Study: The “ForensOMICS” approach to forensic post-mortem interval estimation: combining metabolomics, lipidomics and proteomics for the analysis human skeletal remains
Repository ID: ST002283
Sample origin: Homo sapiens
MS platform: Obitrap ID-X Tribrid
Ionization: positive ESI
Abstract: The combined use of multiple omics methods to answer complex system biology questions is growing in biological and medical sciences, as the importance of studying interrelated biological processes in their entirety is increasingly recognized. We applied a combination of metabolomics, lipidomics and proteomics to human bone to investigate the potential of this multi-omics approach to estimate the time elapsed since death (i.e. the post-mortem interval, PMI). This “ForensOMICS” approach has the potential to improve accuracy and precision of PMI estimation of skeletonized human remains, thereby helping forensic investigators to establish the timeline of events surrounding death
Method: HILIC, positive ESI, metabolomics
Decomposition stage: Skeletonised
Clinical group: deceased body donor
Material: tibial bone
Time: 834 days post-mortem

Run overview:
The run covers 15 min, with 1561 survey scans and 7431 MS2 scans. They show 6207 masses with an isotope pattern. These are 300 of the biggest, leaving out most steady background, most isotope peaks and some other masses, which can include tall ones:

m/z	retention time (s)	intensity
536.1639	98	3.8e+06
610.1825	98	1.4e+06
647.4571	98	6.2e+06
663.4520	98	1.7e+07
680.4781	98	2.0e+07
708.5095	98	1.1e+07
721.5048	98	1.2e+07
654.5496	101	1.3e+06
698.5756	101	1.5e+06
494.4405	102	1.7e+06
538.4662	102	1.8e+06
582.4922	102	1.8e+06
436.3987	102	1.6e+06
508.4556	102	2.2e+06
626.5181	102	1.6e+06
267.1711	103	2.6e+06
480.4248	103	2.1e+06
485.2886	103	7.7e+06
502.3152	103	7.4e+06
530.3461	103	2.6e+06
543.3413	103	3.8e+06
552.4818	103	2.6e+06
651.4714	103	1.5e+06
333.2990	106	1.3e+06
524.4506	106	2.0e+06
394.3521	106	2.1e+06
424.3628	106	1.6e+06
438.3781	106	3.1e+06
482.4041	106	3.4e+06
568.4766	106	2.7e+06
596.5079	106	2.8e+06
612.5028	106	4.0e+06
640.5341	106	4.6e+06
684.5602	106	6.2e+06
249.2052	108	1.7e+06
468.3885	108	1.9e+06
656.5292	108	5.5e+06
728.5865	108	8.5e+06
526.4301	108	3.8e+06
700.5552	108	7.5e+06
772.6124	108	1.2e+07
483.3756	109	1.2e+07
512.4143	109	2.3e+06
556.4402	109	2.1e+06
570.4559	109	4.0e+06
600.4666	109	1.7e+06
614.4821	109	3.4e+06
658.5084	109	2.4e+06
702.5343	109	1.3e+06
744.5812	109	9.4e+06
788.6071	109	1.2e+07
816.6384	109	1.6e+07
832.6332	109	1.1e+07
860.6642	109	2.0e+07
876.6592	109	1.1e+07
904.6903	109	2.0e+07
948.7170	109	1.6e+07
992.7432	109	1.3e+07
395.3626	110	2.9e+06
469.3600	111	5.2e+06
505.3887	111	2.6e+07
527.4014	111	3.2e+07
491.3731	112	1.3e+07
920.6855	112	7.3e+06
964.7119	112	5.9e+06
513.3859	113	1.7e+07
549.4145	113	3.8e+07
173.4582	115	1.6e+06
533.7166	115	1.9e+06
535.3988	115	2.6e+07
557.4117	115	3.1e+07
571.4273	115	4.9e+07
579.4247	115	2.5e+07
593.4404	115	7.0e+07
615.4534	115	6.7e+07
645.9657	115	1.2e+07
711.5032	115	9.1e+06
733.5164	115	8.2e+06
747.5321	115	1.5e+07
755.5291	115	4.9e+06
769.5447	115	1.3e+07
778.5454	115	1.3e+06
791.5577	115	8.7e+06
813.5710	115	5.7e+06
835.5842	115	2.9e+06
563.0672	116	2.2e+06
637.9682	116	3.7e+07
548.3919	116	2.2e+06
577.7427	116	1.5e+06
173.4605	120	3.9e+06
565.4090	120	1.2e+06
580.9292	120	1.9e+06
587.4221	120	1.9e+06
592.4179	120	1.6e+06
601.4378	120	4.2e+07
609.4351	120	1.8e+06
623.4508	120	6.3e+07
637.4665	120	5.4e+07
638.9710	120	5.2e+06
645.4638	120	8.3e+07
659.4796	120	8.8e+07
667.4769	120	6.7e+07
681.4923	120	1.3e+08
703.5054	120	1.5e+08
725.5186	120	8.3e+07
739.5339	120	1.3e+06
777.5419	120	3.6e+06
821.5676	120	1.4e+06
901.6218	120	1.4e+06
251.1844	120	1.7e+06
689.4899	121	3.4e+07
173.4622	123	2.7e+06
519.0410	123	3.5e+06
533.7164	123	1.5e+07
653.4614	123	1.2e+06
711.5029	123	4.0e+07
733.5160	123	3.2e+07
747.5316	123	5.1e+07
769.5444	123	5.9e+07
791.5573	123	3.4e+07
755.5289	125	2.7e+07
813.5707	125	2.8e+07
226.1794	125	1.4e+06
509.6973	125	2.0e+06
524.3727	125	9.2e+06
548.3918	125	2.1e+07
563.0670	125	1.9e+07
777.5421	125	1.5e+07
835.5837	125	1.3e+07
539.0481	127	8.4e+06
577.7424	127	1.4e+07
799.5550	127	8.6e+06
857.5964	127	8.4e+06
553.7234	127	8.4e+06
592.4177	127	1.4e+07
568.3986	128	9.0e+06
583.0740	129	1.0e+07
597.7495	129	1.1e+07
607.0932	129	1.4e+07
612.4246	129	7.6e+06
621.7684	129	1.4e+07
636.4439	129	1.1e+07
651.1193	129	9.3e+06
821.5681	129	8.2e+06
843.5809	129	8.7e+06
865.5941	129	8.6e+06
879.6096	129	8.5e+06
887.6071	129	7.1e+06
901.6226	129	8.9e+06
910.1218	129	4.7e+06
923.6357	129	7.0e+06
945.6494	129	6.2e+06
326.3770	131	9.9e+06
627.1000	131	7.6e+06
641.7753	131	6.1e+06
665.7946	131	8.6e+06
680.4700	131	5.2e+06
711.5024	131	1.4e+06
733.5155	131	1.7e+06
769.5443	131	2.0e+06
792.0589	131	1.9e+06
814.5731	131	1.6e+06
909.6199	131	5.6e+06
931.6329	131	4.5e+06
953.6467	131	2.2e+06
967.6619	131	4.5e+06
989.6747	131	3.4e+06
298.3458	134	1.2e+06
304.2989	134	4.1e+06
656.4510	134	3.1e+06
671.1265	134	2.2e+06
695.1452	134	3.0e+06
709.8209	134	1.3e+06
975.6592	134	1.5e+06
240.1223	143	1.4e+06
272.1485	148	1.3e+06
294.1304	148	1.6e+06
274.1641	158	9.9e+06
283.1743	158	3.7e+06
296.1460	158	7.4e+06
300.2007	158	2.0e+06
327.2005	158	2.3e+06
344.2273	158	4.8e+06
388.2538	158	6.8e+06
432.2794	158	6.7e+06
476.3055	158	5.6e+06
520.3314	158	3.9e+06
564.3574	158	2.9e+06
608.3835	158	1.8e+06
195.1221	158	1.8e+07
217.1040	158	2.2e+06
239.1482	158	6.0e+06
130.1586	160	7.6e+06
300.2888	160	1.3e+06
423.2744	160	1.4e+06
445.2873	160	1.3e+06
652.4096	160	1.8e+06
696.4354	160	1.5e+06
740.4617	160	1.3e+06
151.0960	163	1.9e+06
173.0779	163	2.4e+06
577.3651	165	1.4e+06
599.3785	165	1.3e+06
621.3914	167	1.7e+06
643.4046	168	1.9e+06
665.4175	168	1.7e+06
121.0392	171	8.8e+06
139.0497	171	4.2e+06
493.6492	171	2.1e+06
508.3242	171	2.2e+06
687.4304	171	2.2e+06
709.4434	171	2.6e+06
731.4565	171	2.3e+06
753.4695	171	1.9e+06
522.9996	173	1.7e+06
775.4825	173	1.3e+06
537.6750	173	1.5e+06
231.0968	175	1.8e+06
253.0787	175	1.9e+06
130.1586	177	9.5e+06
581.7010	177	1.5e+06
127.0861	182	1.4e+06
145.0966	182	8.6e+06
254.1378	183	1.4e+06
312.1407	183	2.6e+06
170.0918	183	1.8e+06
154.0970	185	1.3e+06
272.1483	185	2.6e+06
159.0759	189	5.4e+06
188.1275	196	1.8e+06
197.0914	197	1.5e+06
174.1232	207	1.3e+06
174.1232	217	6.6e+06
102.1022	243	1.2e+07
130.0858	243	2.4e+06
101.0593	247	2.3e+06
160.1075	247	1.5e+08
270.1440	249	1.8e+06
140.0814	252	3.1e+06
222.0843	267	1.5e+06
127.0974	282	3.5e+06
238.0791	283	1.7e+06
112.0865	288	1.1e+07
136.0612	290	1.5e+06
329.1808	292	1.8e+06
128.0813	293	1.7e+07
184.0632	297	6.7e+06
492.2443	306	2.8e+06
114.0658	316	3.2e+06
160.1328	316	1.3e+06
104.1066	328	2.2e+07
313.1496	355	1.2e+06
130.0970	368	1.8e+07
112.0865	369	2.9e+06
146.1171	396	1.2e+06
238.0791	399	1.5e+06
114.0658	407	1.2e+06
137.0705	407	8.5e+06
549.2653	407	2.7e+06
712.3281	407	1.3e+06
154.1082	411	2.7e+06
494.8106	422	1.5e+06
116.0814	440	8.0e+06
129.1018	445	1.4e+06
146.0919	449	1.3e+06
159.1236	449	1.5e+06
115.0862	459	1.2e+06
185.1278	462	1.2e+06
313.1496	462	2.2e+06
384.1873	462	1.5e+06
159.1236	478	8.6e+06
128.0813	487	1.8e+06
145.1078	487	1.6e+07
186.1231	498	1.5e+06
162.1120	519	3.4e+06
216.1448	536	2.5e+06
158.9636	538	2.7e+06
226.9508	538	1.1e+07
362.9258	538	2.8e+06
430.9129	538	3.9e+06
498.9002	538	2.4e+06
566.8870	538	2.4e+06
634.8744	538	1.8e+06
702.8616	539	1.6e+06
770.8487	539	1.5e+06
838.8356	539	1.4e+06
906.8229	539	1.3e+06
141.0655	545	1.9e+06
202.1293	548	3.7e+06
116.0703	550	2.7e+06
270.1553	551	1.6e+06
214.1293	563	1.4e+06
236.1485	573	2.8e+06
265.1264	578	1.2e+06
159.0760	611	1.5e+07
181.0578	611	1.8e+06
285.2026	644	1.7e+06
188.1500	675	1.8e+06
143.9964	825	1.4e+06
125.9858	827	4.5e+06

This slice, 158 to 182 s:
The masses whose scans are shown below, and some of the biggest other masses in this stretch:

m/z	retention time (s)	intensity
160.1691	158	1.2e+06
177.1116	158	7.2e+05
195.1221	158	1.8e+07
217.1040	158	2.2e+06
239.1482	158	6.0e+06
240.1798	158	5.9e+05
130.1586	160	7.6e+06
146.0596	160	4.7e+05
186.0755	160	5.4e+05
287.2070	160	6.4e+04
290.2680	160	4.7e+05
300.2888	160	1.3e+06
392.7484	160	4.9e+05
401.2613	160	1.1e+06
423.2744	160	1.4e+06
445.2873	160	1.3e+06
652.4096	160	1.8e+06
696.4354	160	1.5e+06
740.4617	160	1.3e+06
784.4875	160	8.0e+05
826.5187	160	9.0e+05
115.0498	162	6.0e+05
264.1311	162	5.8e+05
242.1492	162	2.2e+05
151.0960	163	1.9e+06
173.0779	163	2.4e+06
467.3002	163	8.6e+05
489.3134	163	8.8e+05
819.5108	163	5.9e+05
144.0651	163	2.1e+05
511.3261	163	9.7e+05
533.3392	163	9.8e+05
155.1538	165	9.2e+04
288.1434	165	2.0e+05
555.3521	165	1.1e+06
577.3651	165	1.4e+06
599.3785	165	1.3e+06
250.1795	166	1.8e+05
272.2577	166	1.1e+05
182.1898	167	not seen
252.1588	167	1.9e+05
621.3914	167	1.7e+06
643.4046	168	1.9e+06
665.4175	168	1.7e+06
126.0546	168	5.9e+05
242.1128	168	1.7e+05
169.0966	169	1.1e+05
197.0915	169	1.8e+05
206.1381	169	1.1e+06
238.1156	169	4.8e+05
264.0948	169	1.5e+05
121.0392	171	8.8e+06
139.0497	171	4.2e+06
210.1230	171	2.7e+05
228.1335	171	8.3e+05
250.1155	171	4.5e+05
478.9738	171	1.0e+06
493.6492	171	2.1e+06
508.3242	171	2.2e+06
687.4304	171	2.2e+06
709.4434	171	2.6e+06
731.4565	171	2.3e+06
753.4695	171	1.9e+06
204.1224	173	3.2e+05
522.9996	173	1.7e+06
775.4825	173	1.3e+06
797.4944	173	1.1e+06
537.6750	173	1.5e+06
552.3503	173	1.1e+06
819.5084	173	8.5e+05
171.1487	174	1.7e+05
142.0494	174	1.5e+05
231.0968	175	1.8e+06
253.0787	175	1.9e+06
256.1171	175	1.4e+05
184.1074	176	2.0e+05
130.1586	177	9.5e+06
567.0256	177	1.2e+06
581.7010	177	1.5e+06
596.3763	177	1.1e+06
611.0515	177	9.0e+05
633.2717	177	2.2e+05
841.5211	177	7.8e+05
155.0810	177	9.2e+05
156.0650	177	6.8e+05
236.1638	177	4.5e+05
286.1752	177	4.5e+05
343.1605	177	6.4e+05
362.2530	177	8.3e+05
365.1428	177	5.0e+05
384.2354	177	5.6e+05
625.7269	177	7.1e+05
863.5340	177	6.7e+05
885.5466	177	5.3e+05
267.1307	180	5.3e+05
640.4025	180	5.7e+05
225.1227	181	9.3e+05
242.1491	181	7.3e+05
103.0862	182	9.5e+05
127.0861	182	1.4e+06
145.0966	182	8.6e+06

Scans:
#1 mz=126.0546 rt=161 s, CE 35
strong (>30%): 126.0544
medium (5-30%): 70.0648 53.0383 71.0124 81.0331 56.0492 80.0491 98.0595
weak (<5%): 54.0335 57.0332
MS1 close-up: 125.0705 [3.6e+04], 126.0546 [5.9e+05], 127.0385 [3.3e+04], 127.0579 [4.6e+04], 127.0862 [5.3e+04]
Ion formula C6H8NO2+; adduct and structure open. Estimated probability 1.00.
Assigned peaks: 53.0383: C4H5+ (C2H3NO2 lost); 54.0335: C3H4N+ (C3H4O2 lost); 56.0492: C3H6N+ (C3H2O2 lost); 57.0332: C3H5O+ (C3H3NO lost); 70.0648: C4H8N+ (C2O2 lost); 71.0124: C3H3O2+ (C3H5N lost); 80.0491: C5H6N+ (CH2O2 lost); 81.0331: C5H5O+ (CH3NO lost); 98.0595: C5H8NO+ (CO lost); 126.0544: precursor

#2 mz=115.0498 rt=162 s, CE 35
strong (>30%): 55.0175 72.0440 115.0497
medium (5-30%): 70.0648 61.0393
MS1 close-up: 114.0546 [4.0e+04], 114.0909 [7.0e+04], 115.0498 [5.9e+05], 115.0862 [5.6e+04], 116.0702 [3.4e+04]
Likely formula C4H6N2O2 ([M+H]+, ion C4H7N2O2+). Estimated probability 0.85.
Candidates for C4H6N2O2 [M+H]+, with the chance of each: N-carbamoylprop-2-enamide, C=CC(=O)NC(N)=O, p=12%; 5,6-Dihydrouracil, O=C1CCNC(=O)N1, p=7%; something else, p=81%
Assigned peaks: 55.0175: C3H3O+ (CH4N2O lost); 72.0440: C3H6NO+ (HNCO lost); 115.0497: precursor

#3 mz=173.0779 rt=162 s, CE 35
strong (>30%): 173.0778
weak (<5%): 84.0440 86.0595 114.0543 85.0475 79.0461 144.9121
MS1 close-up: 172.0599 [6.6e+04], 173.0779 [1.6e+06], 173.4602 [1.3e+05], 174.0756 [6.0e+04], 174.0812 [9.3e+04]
Ion formula C6H14NaO4+; adduct and structure open. Another ion of the same compound would help confirm this.

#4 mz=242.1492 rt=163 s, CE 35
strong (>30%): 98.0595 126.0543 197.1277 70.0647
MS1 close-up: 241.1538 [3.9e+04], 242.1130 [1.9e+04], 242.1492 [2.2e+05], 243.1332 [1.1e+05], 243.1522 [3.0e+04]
Ion formula C11H20N3O3+; adduct and structure open. Estimated probability 1.00. Likely class: Carboxylic acids and derivatives.
Assigned peaks: 70.0647: C4H8N+; 98.0595: C5H8NO+; 126.0543: C6H8NO2+; 197.1277: C10H17N2O2+ (CH3NO lost)

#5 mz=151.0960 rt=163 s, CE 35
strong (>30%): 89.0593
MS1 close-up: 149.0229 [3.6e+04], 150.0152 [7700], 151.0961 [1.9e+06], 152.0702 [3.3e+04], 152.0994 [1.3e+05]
[M+H]+ of C6H14O4, probably Triethylene glycol, OCCOCCOCCO. Estimated probability 0.79.
Candidates for C6H14O4 [M+H]+, with the chance of each: Triethylene glycol, OCCOCCOCCO, p=79%; something else, p=21%
Assigned peaks: 89.0593: C4H9O2+ (piece *CCOCCO)

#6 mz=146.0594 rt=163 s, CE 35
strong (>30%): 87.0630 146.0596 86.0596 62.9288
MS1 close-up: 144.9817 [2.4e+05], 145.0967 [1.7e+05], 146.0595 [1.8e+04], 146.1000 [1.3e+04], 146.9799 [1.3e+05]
Ion formula C9H8NO+; adduct and structure open. This scan alone may not settle the call. Some main peaks are unassigned, so the spectrum may be mixed. The spectrum may be mixed.

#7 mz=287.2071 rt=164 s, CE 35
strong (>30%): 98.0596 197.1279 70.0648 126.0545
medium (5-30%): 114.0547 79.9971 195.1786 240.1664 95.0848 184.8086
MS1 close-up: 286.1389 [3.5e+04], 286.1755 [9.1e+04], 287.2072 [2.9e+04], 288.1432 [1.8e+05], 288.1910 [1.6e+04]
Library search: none. Formula candidates: C13H27N4O3+ 0.55. The first would be C13H26N4O3 as [M+H]+. Assuming C13H27N4O3+: assigned ions: 197.1279 C10H17N2O2+, 126.0545 C6H8NO2+, 114.0547 C5H8NO2+, 98.0596 C5H8NO+, 95.0848 C7H11+, 70.0648 C4H8N+.

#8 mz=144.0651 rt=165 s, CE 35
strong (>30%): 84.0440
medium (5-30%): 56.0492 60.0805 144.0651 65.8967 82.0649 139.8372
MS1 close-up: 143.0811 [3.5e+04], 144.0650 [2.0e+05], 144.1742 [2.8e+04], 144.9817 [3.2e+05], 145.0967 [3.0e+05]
Likely formula C6H9NO3 ([M+H]+, ion C6H10NO3+). Estimated probability 0.79.
Assigned peaks: 56.0492: C3H6N+ (C3H4O3 lost); 60.0805: C3H10N+ (C3O3 lost); 82.0649: C5H8N+ (CH2O3 lost); 84.0440: C4H6NO+ (C2H4O2 lost); 144.0651: precursor

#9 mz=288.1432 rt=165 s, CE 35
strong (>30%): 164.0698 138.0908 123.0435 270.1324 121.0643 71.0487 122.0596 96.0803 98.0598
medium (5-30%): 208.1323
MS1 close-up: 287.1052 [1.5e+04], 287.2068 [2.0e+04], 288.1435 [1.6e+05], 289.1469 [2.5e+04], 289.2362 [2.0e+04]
Best ion formula, uncertain: C13H22NO6+. Estimated probability 0.58.
Assigned peaks: 71.0487: C4H7O+; 96.0803: C6H10N+; 98.0598: C5H8NO+; 121.0643: C8H9O+; 122.0596: C7H8NO+; 123.0435: C7H7O2+; 138.0908: C8H12NO+; 208.1323: C12H18NO2+ (CH4O4 lost); 270.1324: C13H20NO5+ (H2O lost)

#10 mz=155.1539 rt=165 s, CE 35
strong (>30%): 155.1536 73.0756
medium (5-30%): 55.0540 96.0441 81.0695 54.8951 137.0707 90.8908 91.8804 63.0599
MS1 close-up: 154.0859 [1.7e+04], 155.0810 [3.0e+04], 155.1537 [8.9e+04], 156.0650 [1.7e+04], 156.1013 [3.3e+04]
Likely formula C9H18N2 ([M+H]+, ion C9H19N2+). This scan alone may not settle the call. Estimated probability 0.79.
Assigned peaks: 55.0540: C4H7+; 73.0756: C3H9N2+ (C6H10 lost); 81.0695: C6H9+ (C3H10N2 lost); 155.1536: precursor

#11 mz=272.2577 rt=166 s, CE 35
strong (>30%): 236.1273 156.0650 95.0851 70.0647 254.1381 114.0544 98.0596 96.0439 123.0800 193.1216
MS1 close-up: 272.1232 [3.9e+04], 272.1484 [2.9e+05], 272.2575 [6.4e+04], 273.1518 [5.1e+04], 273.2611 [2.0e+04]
Ion formula C16H34NO2+; adduct and structure open. This scan alone may not settle the call. The spectrum may be mixed.

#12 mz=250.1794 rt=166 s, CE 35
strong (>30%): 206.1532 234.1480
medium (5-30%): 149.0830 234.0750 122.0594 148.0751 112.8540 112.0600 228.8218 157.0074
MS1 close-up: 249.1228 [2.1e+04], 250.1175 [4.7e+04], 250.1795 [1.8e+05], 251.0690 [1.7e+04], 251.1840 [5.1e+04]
Ion formula C15H24NO2+; adduct and structure open. Estimated probability 0.96.
Assigned peaks: 122.0594: C7H8NO+; 148.0751: C9H10NO+; 149.0830: C9H11NO+•; 206.1532: C13H20NO+ (C2H4O lost); 234.1480: C14H20NO2+ (CH4 lost)

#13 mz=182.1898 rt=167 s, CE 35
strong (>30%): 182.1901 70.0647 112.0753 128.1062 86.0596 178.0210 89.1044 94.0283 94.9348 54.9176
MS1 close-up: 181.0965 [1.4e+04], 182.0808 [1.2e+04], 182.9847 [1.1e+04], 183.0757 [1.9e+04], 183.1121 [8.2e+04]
Likely formula C12H23N ([M+H]+, ion C12H24N+). Some main peaks are unassigned, so the spectrum may be mixed.

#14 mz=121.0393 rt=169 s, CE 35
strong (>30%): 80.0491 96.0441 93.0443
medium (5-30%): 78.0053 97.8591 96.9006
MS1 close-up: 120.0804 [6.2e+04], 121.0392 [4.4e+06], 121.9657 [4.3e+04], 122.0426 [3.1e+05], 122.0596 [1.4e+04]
Ion formula C6H5N2O+; adduct and structure open. This scan alone may not settle the call. Some main peaks are unassigned, so the spectrum may be mixed.

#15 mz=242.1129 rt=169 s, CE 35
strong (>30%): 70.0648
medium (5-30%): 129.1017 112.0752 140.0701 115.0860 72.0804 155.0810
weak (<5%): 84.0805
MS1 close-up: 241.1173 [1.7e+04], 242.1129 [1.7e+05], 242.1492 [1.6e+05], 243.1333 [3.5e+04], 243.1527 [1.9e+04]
Likely formula C10H15N3O4 ([M+H]+, ion C10H16N3O4+). Estimated probability 0.73.
Assigned peaks: 70.0648: C4H8N+; 72.0804: C4H10N+; 84.0805: C5H10N+; 112.0752: C6H10NO+; 115.0860: C5H11N2O+; 129.1017: C6H13N2O+; 140.0701: C7H10NO2+; 155.0810: C7H11N2O2+ (C3H5NO2 lost)

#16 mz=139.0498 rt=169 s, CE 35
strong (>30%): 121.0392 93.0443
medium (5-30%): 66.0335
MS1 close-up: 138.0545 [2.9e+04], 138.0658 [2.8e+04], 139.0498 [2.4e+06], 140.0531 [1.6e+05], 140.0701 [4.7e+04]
Likely formula C6H6N2O2 ([M+H]+, ion C6H7N2O2+). Estimated probability 1.00.
Candidates for C6H6N2O2 [M+H]+, with the chance of each: Urocanic acid, O=C(O)C=Cc1cnc[nH]1, p=24%; 2-aminonicotinic acid, Nc1ncccc1C(=O)O, p=9%; something else, p=67%
Assigned peaks: 66.0335: C4H4N+ (C2H3NO2 lost); 93.0443: C5H5N2+ (CH2O2 lost); 121.0392: C6H5N2O+ (H2O lost)

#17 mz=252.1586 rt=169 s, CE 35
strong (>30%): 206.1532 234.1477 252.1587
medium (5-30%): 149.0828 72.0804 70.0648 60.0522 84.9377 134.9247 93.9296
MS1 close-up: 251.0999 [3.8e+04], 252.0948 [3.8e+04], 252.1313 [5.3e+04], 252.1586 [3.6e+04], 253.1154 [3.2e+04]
Likely formula C14H21NO3 ([M+H]+, ion C14H22NO3+). Estimated probability 0.88. The spectrum may be mixed.
Candidates for C14H21NO3 [M+H]+, with the chance of each: CC(C)CC(NCCc1ccc(O)cc1)C(=O)O, p=10%; 8-(5-hydroxy-6-methyl-2-pyridinyl)octanoic acid, Cc1nc(CCCCCCCC(=O)O)ccc1O, p=6%; 2-[(2-hydroxy-2-phenylethyl)amino]-4-methylpentanoic acid, CC(C)CC(NCC(O)c1ccccc1)C(=O)O, p=5%; something else, p=79%
Assigned peaks: 70.0648: C4H8N+; 72.0804: C4H10N+; 149.0828: C9H11NO+•; 206.1532: C13H20NO+ (CH2O2 lost); 234.1477: C14H20NO2+ (H2O lost); 252.1587: precursor

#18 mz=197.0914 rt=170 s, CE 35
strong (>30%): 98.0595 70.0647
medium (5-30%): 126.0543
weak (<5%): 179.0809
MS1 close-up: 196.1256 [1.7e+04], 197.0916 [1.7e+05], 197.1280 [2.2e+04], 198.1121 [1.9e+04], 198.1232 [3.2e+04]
Ion formula C9H13N2O3+; adduct and structure open. Estimated probability 0.99.
Candidates for C9H14N2O4 [M+H-H2O]+, with the chance of each: 2-[[2-(2-oxopyrrolidin-1-yl)acetyl]amino]propanoic acid, CC(NC(=O)CN1CCCC1=O)C(=O)O, p=23%; something else, p=77%
Assigned peaks: 70.0647: C4H8N+; 98.0595: C5H8NO+ (C4H5NO2 lost); 126.0543: C6H8NO2+ (C3H5NO lost); 179.0809: C9H11N2O2+ (H2O lost)

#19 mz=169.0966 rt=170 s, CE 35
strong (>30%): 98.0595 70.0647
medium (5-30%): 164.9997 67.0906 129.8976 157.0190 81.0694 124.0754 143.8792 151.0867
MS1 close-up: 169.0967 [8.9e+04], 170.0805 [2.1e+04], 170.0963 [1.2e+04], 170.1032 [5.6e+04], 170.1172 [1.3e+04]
Ion formula C8H13N2O2+; adduct and structure open. Possibly formed in the source. Estimated probability 1.00.
Assigned peaks: 70.0647: C4H8N+ (C4H5NO2 lost); 81.0694: C6H9+ (C2H4N2O2 lost); 98.0595: C5H8NO+ (C3H5NO lost); 124.0754: C7H10NO+ (CH3NO lost); 151.0867: C8H11N2O+ (H2O lost)

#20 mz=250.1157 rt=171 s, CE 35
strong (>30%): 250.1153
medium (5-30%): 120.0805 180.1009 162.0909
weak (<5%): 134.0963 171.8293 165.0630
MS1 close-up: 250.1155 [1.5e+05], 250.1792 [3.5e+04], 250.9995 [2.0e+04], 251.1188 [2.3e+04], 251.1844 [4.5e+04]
Likely formula C10H17N3O3 ([M+Na]+, ion C10H17N3NaO3+). Another ion of the same compound would help confirm this. Estimated probability 0.82.
Assigned peaks: 120.0805: C8H10N+; 134.0963: C9H12N+; 162.0909: C10H12NO+; 165.0630: C6H10N2NaO2+ (C4H7NO lost); 180.1009: C10H14NO2+ (H3N2NaO lost); 250.1153: precursor

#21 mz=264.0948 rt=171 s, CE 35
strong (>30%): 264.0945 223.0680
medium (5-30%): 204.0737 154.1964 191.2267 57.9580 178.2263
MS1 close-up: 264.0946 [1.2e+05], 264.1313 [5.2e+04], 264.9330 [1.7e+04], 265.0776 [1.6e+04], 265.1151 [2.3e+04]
Best ion formula, uncertain: C10H15N3NaO4+.

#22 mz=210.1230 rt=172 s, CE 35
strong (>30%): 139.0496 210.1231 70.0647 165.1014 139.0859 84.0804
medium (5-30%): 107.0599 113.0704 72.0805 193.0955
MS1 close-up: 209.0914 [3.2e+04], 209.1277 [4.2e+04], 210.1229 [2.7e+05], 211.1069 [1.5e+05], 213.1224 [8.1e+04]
Ion formula C10H16N3O2+; adduct and structure open. Estimated probability 0.96.
Assigned peaks: 70.0647: C4H8N+; 72.0805: C4H10N+; 84.0804: C5H10N+; 107.0599: C6H7N2+; 113.0704: C5H9N2O+ (C5H7NO lost); 139.0496: C6H7N2O2+ (C4H9N lost); 139.0859: C7H11N2O+ (C3H5NO lost); 165.1014: C9H13N2O+ (CH3NO lost); 193.0955: C10H13N2O2+ (NH3 lost); 210.1231: precursor

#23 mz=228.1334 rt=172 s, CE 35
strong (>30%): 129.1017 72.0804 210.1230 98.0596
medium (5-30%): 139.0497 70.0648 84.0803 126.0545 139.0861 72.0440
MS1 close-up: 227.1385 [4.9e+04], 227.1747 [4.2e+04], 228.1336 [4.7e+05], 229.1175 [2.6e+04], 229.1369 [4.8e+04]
Appears at about the same time as scan 20, and the two masses fit one molecule, C10H17N3O3, as [M+Na]+ there and [M+H]+ here. The ion is then C10H18N3O3+.
Assigned peaks: 70.0648: C4H8N+; 72.0440: C3H6NO+; 72.0804: C4H10N+; 84.0803: C5H10N+; 98.0596: C5H8NO+; 126.0545: C6H8NO2+; 129.1017: C6H13N2O+ (C4H5NO2 lost); 139.0497: C6H7N2O2+ (C4H11NO lost); 139.0861: C7H11N2O+ (C3H7NO2 lost); 210.1230: C10H16N3O2+ (H2O lost)

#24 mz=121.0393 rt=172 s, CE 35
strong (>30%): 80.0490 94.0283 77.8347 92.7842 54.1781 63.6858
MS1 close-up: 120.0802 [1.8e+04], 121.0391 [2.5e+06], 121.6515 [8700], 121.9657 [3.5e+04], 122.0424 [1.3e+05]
Best ion formula, uncertain: C6H5N2O+. This scan alone may not settle the call. Some main peaks are unassigned, so the spectrum may be mixed.

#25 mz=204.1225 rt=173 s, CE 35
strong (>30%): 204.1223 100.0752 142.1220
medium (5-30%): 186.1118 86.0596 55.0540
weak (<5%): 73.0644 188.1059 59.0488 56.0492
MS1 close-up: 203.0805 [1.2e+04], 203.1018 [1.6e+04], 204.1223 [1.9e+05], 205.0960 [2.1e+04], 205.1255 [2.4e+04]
Ion formula C9H18NO4+; adduct and structure open. Estimated probability 1.00.
Assigned peaks: 55.0540: C4H7+; 56.0492: C3H6N+; 59.0488: C3H7O+; 73.0644: C4H9O+; 86.0596: C4H8NO+; 100.0752: C5H10NO+; 142.1220: C8H16NO+ (CH2O3 lost); 186.1118: C9H16NO3+ (H2O lost); 204.1223: precursor

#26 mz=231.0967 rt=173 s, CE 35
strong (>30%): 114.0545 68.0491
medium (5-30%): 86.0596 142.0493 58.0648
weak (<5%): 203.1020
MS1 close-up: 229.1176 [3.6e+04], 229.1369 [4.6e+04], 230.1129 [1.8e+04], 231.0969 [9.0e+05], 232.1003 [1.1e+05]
Likely formula C9H14N2O5 ([M+H]+, ion C9H15N2O5+). Estimated probability 0.98. Likely class: Carboxylic acids and derivatives.
Candidates for C9H14N2O5 [M+H]+, with the chance of each: COC(=O)CNC(=O)C1CC(O)CN1C=O (in silico), p=15%; CC(NC(=O)C1CC(O)CN1C=O)C(=O)O (in silico), p=3%; something else, p=82%
Assigned peaks: 58.0648: C3H8N+; 68.0491: C4H6N+; 86.0596: C4H8NO+; 114.0545: C5H8NO2+; 142.0493: C6H8NO3+ (C3H7NO2 lost); 203.1020: C8H15N2O4+ (CO lost)

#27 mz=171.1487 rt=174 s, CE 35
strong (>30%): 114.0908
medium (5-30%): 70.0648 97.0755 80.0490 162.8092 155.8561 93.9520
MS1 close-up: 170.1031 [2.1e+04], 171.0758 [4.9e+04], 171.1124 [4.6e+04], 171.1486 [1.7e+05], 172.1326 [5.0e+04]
Ion formula C9H19N2O+; adduct and structure open. Estimated probability 0.92.
Candidates for C9H18N2O [M+H]+, with the chance of each: 1,3-bis(prop-2-enylamino)propan-2-ol, C=CCNCC(O)CNCC=C, p=10%; CC1(C)CC(CO)=NC(C)(C)N1 (in silico), p=6%; something else, p=84%
Assigned peaks: 70.0648: C4H8N+; 80.0490: C5H6N+; 97.0755: C5H9N2+ (C4H10O lost); 114.0908: C6H12NO+ (C3H7N lost)

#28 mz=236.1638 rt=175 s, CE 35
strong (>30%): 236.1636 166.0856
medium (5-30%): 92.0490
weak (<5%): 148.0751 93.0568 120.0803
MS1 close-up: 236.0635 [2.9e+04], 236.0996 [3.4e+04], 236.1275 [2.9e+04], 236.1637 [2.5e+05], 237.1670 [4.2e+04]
Likely formula C14H21NO2 ([M+H]+, ion C14H22NO2+). Estimated probability 0.85.
Assigned peaks: 92.0490: C6H6N+; 120.0803: C8H10N+; 148.0751: C9H10NO+ (C5H12O lost); 166.0856: C9H12NO2+ (C5H10 lost); 236.1636: precursor

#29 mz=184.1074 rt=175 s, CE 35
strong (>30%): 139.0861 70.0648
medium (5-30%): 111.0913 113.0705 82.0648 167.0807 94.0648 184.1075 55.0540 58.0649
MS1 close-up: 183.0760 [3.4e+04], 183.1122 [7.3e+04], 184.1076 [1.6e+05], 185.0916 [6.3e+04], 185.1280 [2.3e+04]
Likely formula C8H13N3O2 ([M+H]+, ion C8H14N3O2+). Estimated probability 0.88. Likely class: Carboxylic acids and derivatives.
Assigned peaks: 55.0540: C4H7+; 58.0649: C3H8N+; 70.0648: C4H8N+; 82.0648: C5H8N+; 94.0648: C6H8N+ (C2H6N2O2 lost); 111.0913: C6H11N2+ (C2H3NO2 lost); 113.0705: C5H9N2O+ (C3H5NO lost); 139.0861: C7H11N2O+ (CH3NO lost); 167.0807: C8H11N2O2+ (NH3 lost); 184.1075: precursor

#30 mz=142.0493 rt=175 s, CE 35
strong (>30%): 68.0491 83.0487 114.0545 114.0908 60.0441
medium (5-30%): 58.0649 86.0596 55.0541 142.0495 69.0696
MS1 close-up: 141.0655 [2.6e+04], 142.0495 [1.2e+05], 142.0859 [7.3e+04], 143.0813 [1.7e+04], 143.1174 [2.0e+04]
Elutes with scan 26, whose fragments include this mass, so it may be a piece broken off in the ion source. Going by this scan only: Best ion formula, uncertain: C6H8NO3+. Possibly formed in the source. Estimated probability 0.82.
Assigned peaks: 55.0541: C4H7+ (C2HNO3 lost); 58.0649: C3H8N+ (C3O3 lost); 60.0441: C2H6NO+ (C4H2O2 lost); 68.0491: C4H6N+ (C2H2O3 lost); 83.0487: C5H7O+ (CHNO2 lost); 86.0596: C4H8NO+ (C2O2 lost); 114.0545: C5H8NO2+ (CO lost); 142.0495: precursor

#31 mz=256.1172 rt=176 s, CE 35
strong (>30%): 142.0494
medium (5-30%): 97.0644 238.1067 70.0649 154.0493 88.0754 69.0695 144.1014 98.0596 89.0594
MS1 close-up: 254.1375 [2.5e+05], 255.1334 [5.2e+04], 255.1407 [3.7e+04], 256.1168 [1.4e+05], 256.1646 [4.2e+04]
Likely formula C12H17NO5 ([M+H]+, ion C12H18NO5+). Estimated probability 0.93.
Candidates for C12H17NO5 [M+H]+, with the chance of each: CC1=CC(=O)C2(O1)C(=O)NC(O)(CC(C)C)C2O, p=7%; CCC(C)C(Nc1c(O)cc(O)cc1O)C(=O)O (in silico), p=5%; something else, p=88%
Assigned peaks: 69.0695: C5H9+; 70.0649: C4H8N+; 88.0754: C4H10NO+; 89.0594: C4H9O2+; 97.0644: C6H9O+; 98.0596: C5H8NO+; 142.0494: C6H8NO3+; 144.1014: C7H14NO2+; 154.0493: C7H8NO3+; 238.1067: C12H16NO4+ (H2O lost)

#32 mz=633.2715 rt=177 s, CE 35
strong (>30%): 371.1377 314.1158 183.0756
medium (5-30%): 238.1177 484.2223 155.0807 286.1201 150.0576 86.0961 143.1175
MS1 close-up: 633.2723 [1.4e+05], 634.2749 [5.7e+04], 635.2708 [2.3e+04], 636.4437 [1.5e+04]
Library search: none. No formula scored well.

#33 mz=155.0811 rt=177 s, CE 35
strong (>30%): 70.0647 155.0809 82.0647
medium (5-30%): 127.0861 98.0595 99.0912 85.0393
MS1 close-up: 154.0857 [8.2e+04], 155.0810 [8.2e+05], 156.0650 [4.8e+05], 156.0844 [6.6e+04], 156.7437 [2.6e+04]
Ion formula C7H11N2O2+; adduct and structure open. Estimated probability 1.00.
Assigned peaks: 70.0647: C4H8N+ (C3H3NO2 lost); 82.0647: C5H8N+ (C2H3NO2 lost); 85.0393: C3H5N2O+ (C4H6O lost); 98.0595: C5H8NO+ (C2H3NO lost); 99.0912: C5H11N2+ (C2O2 lost); 127.0861: C6H11N2O+ (CO lost); 155.0809: precursor

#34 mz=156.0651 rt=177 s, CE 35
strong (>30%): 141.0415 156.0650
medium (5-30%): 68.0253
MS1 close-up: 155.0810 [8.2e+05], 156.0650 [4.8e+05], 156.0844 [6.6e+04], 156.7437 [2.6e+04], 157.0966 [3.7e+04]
Ion formula C7H10NO3+; adduct and structure open. Estimated probability 1.00.
Assigned peaks: 141.0415: C6H7NO3+•; 156.0650: precursor

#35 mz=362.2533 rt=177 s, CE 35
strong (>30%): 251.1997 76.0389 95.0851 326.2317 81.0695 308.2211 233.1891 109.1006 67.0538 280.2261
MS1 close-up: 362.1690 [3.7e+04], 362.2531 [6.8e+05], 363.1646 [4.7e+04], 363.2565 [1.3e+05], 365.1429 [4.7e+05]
Likely formula C18H35NO6 ([M+H]+, ion C18H36NO6+). Estimated probability 0.99.
Candidates for C18H35NO6 [M+H]+, with the chance of each: O=C(O)CNC(=O)CCCCCCCC(O)C(O)CCCCCCO (in silico), p=16%; something else, p=84%
Assigned peaks: 67.0538: C5H7+; 76.0389: C2H6NO2+; 81.0695: C6H9+; 95.0851: C7H11+; 109.1006: C8H13+; 233.1891: C16H25O+; 251.1997: C16H27O2+; 280.2261: C17H30NO2+; 308.2211: C18H30NO3+ (3 H2O lost); 326.2317: C18H32NO4+ (2 H2O lost)

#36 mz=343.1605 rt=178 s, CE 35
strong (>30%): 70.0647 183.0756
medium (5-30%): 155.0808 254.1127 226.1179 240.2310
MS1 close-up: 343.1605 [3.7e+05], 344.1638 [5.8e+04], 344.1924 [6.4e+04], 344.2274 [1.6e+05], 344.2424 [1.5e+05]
Ion formula C14H23N4O6+; adduct and structure open. Estimated probability 0.92.
Assigned peaks: 70.0647: C4H8N+; 155.0808: C7H11N2O2+; 183.0756: C8H11N2O3+; 226.1179: C10H16N3O3+; 254.1127: C11H16N3O4+ (C3H7NO2 lost)

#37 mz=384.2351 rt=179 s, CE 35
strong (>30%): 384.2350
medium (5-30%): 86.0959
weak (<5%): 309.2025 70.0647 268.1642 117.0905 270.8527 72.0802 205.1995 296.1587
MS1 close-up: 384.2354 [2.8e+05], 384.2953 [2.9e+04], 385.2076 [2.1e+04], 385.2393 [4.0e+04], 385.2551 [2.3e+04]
Appears at about the same time as scan 35, and the two masses fit one molecule, C18H35NO6, as [M+H]+ there and [M+Na]+ here. The ion is then C18H35NNaO6+.
Assigned peaks: 70.0647: C4H8N+; 72.0802: C4H10N+; 86.0959: C5H12N+; 117.0905: C6H13O2+; 309.2025: C16H30NaO4+ (C2H5NO2 lost); 384.2350: precursor

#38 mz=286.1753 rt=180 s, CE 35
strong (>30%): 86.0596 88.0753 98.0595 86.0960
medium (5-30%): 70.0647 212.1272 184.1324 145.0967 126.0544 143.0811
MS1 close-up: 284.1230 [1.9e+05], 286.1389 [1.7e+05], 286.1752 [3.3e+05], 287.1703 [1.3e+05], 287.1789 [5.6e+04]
Likely formula C13H23N3O4 ([M+H]+, ion C13H24N3O4+). Estimated probability 0.77.
Assigned peaks: 70.0647: C4H8N+; 86.0596: C4H8NO+; 86.0960: C5H12N+; 88.0753: C4H10NO+; 98.0595: C5H8NO+; 126.0544: C6H8NO2+; 143.0811: C6H11N2O2+; 145.0967: C6H13N2O2+; 184.1324: C10H18NO2+; 212.1272: C11H18NO3+ (C2H6N2O lost)

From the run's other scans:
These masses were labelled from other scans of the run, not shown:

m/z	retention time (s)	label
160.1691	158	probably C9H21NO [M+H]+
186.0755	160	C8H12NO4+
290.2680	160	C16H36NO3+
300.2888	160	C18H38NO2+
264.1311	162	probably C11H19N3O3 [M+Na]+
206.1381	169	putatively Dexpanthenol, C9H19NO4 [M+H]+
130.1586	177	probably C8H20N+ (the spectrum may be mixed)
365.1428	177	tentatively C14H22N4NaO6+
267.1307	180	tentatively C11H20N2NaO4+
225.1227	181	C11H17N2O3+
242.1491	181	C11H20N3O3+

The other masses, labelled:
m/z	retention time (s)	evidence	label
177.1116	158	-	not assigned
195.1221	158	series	likely an ethoxylated polymer, one of a series 44.026 Da apart in neutral mass
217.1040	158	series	likely an ethoxylated polymer, one of a series 44.026 Da apart in neutral mass
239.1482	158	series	likely an ethoxylated polymer, one of a series 44.026 Da apart in neutral mass
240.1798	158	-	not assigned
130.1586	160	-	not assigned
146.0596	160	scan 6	probably C9H8NO+ (the spectrum may be mixed)
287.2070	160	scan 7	not assigned
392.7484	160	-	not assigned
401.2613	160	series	likely an ethoxylated polymer, one of a series 44.026 Da apart in neutral mass
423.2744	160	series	likely an ethoxylated polymer, one of a series 44.026 Da apart in neutral mass
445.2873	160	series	likely an ethoxylated polymer, one of a series 44.026 Da apart in neutral mass
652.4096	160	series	likely an ethoxylated polymer, one of a series 44.026 Da apart in neutral mass
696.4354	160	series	likely an ethoxylated polymer, one of a series 44.026 Da apart in neutral mass
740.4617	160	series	likely an ethoxylated polymer, one of a series 44.026 Da apart in neutral mass
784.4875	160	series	likely an ethoxylated polymer, one of a series 44.026 Da apart in neutral mass
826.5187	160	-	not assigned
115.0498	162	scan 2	probably C4H6N2O2 [M+H]+
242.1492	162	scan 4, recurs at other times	C11H20N3O3+ (perhaps background, or a peak's tail)
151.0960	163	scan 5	likely Triethylene glycol, C6H14O4 [M+H]+, usually a lab contaminant
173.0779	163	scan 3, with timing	probably [M+Na]+ of the molecule that gives 151.0960 (likely Triethylene glycol), usually a lab contaminant
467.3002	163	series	likely an ethoxylated polymer, one of a series 44.026 Da apart in neutral mass
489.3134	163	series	likely an ethoxylated polymer, one of a series 44.026 Da apart in neutral mass
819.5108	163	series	likely an ethoxylated polymer, one of a series 44.026 Da apart in neutral mass
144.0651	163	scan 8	probably C6H9NO3 [M+H]+
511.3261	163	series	likely an ethoxylated polymer, one of a series 44.026 Da apart in neutral mass
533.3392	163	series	likely an ethoxylated polymer, one of a series 44.026 Da apart in neutral mass
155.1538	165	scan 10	probably C9H18N2 [M+H]+
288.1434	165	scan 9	tentatively C13H22NO6+
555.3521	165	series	likely an ethoxylated polymer, one of a series 44.026 Da apart in neutral mass
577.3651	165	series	likely an ethoxylated polymer, one of a series 44.026 Da apart in neutral mass
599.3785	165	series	likely an ethoxylated polymer, one of a series 44.026 Da apart in neutral mass
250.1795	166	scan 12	C15H24NO2+
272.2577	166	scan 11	probably C16H34NO2+ (the spectrum may be mixed)
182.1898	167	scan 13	probably C12H23N [M+H]+ (the spectrum may be mixed) (not in the survey scan, so doubtful)
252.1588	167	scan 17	probably C14H21NO3 [M+H]+ (the spectrum may be mixed)
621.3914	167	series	likely an ethoxylated polymer, one of a series 44.026 Da apart in neutral mass
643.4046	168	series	likely an ethoxylated polymer, one of a series 44.026 Da apart in neutral mass
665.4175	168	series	likely an ethoxylated polymer, one of a series 44.026 Da apart in neutral mass
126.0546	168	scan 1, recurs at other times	C6H8NO2+ (perhaps background, or a peak's tail)
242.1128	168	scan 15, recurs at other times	probably C10H15N3O4 [M+H]+ (perhaps background, or a peak's tail)
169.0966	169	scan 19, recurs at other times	C8H13N2O2+ (perhaps background, or a peak's tail)
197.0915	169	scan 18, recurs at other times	C9H13N2O3+ (perhaps background, or a peak's tail)
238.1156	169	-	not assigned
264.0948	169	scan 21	tentatively C10H15N3NaO4+
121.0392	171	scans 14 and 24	probably C6H5N2O+ (the spectrum may be mixed)
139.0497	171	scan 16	probably C6H6N2O2 [M+H]+
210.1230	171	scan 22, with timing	probably [M+H-H2O]+ of the molecule that gives 228.1335 (C10H17N3O3)
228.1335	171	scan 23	probably C10H17N3O3 [M+H]+
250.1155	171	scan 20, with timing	probably [M+Na]+ of the molecule that gives 228.1335 (C10H17N3O3)
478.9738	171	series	likely an ethoxylated polymer, one of a series 44.026 Da apart in neutral mass
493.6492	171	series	likely an ethoxylated polymer, one of a series 44.026 Da apart in neutral mass
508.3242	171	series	likely an ethoxylated polymer, one of a series 44.026 Da apart in neutral mass
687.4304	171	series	likely an ethoxylated polymer, one of a series 44.026 Da apart in neutral mass
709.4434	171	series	likely an ethoxylated polymer, one of a series 44.026 Da apart in neutral mass
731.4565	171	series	likely an ethoxylated polymer, one of a series 44.026 Da apart in neutral mass
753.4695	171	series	likely an ethoxylated polymer, one of a series 44.026 Da apart in neutral mass
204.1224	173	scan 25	C9H18NO4+
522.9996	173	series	likely an ethoxylated polymer, one of a series 44.026 Da apart in neutral mass
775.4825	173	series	likely an ethoxylated polymer, one of a series 44.026 Da apart in neutral mass
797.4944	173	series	likely an ethoxylated polymer, one of a series 44.026 Da apart in neutral mass
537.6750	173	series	likely an ethoxylated polymer, one of a series 44.026 Da apart in neutral mass
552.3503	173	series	likely an ethoxylated polymer, one of a series 44.026 Da apart in neutral mass
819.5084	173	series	likely an ethoxylated polymer, one of a series 44.026 Da apart in neutral mass
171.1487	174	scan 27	C9H19N2O+
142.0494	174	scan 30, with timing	C6H8NO3+, probably an in-source fragment of the molecule that gives 231.0968 (C9H14N2O5)
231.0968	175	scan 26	probably C9H14N2O5 [M+H]+
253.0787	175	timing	probably [M+Na]+ of the molecule that gives 231.0968 (C9H14N2O5)
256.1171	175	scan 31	probably C12H17NO5 [M+H]+
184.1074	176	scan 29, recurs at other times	probably C8H13N3O2 [M+H]+ (perhaps background, or a peak's tail)
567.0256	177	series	likely an ethoxylated polymer, one of a series 44.026 Da apart in neutral mass
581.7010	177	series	likely an ethoxylated polymer, one of a series 44.026 Da apart in neutral mass
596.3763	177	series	likely an ethoxylated polymer, one of a series 44.026 Da apart in neutral mass
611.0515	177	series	likely an ethoxylated polymer, one of a series 44.026 Da apart in neutral mass
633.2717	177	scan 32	not assigned
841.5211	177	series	likely an ethoxylated polymer, one of a series 44.026 Da apart in neutral mass
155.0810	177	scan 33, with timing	C7H11N2O2+, probably an in-source fragment of the molecule that gives 343.1605 (C14H23N4O6+)
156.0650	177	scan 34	C7H10NO3+
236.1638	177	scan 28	probably C14H21NO2 [M+H]+
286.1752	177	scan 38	probably C13H23N3O4 [M+H]+
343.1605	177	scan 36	C14H23N4O6+
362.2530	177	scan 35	probably C18H35NO6 [M+H]+
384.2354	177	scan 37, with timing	probably [M+Na]+ of the molecule that gives 362.2530 (C18H35NO6)
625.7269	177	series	likely an ethoxylated polymer, one of a series 44.026 Da apart in neutral mass
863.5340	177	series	likely an ethoxylated polymer, one of a series 44.026 Da apart in neutral mass
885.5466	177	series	likely an ethoxylated polymer, one of a series 44.026 Da apart in neutral mass
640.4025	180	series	likely an ethoxylated polymer, one of a series 44.026 Da apart in neutral mass
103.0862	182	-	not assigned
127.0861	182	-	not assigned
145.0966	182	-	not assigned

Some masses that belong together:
- At 163 s, 2 masses probably come from one molecule, likely Triethylene glycol (C6H14O4), usually a lab contaminant: 151.0960 [M+H]+ and 173.0779 [M+Na]+.
- At 171 s, 3 masses probably come from one molecule, C10H17N3O3: 228.1335 [M+H]+, 250.1155 [M+Na]+ and 210.1230 [M+H-H2O]+.
- At 175 s, 3 masses probably come from one molecule, C9H14N2O5: 231.0968 [M+H]+, 253.0787 [M+Na]+ and 142.0494 fragment.
- At 177 s, 2 masses probably come from one molecule, C18H35NO6: 362.2530 [M+H]+ and 384.2354 [M+Na]+.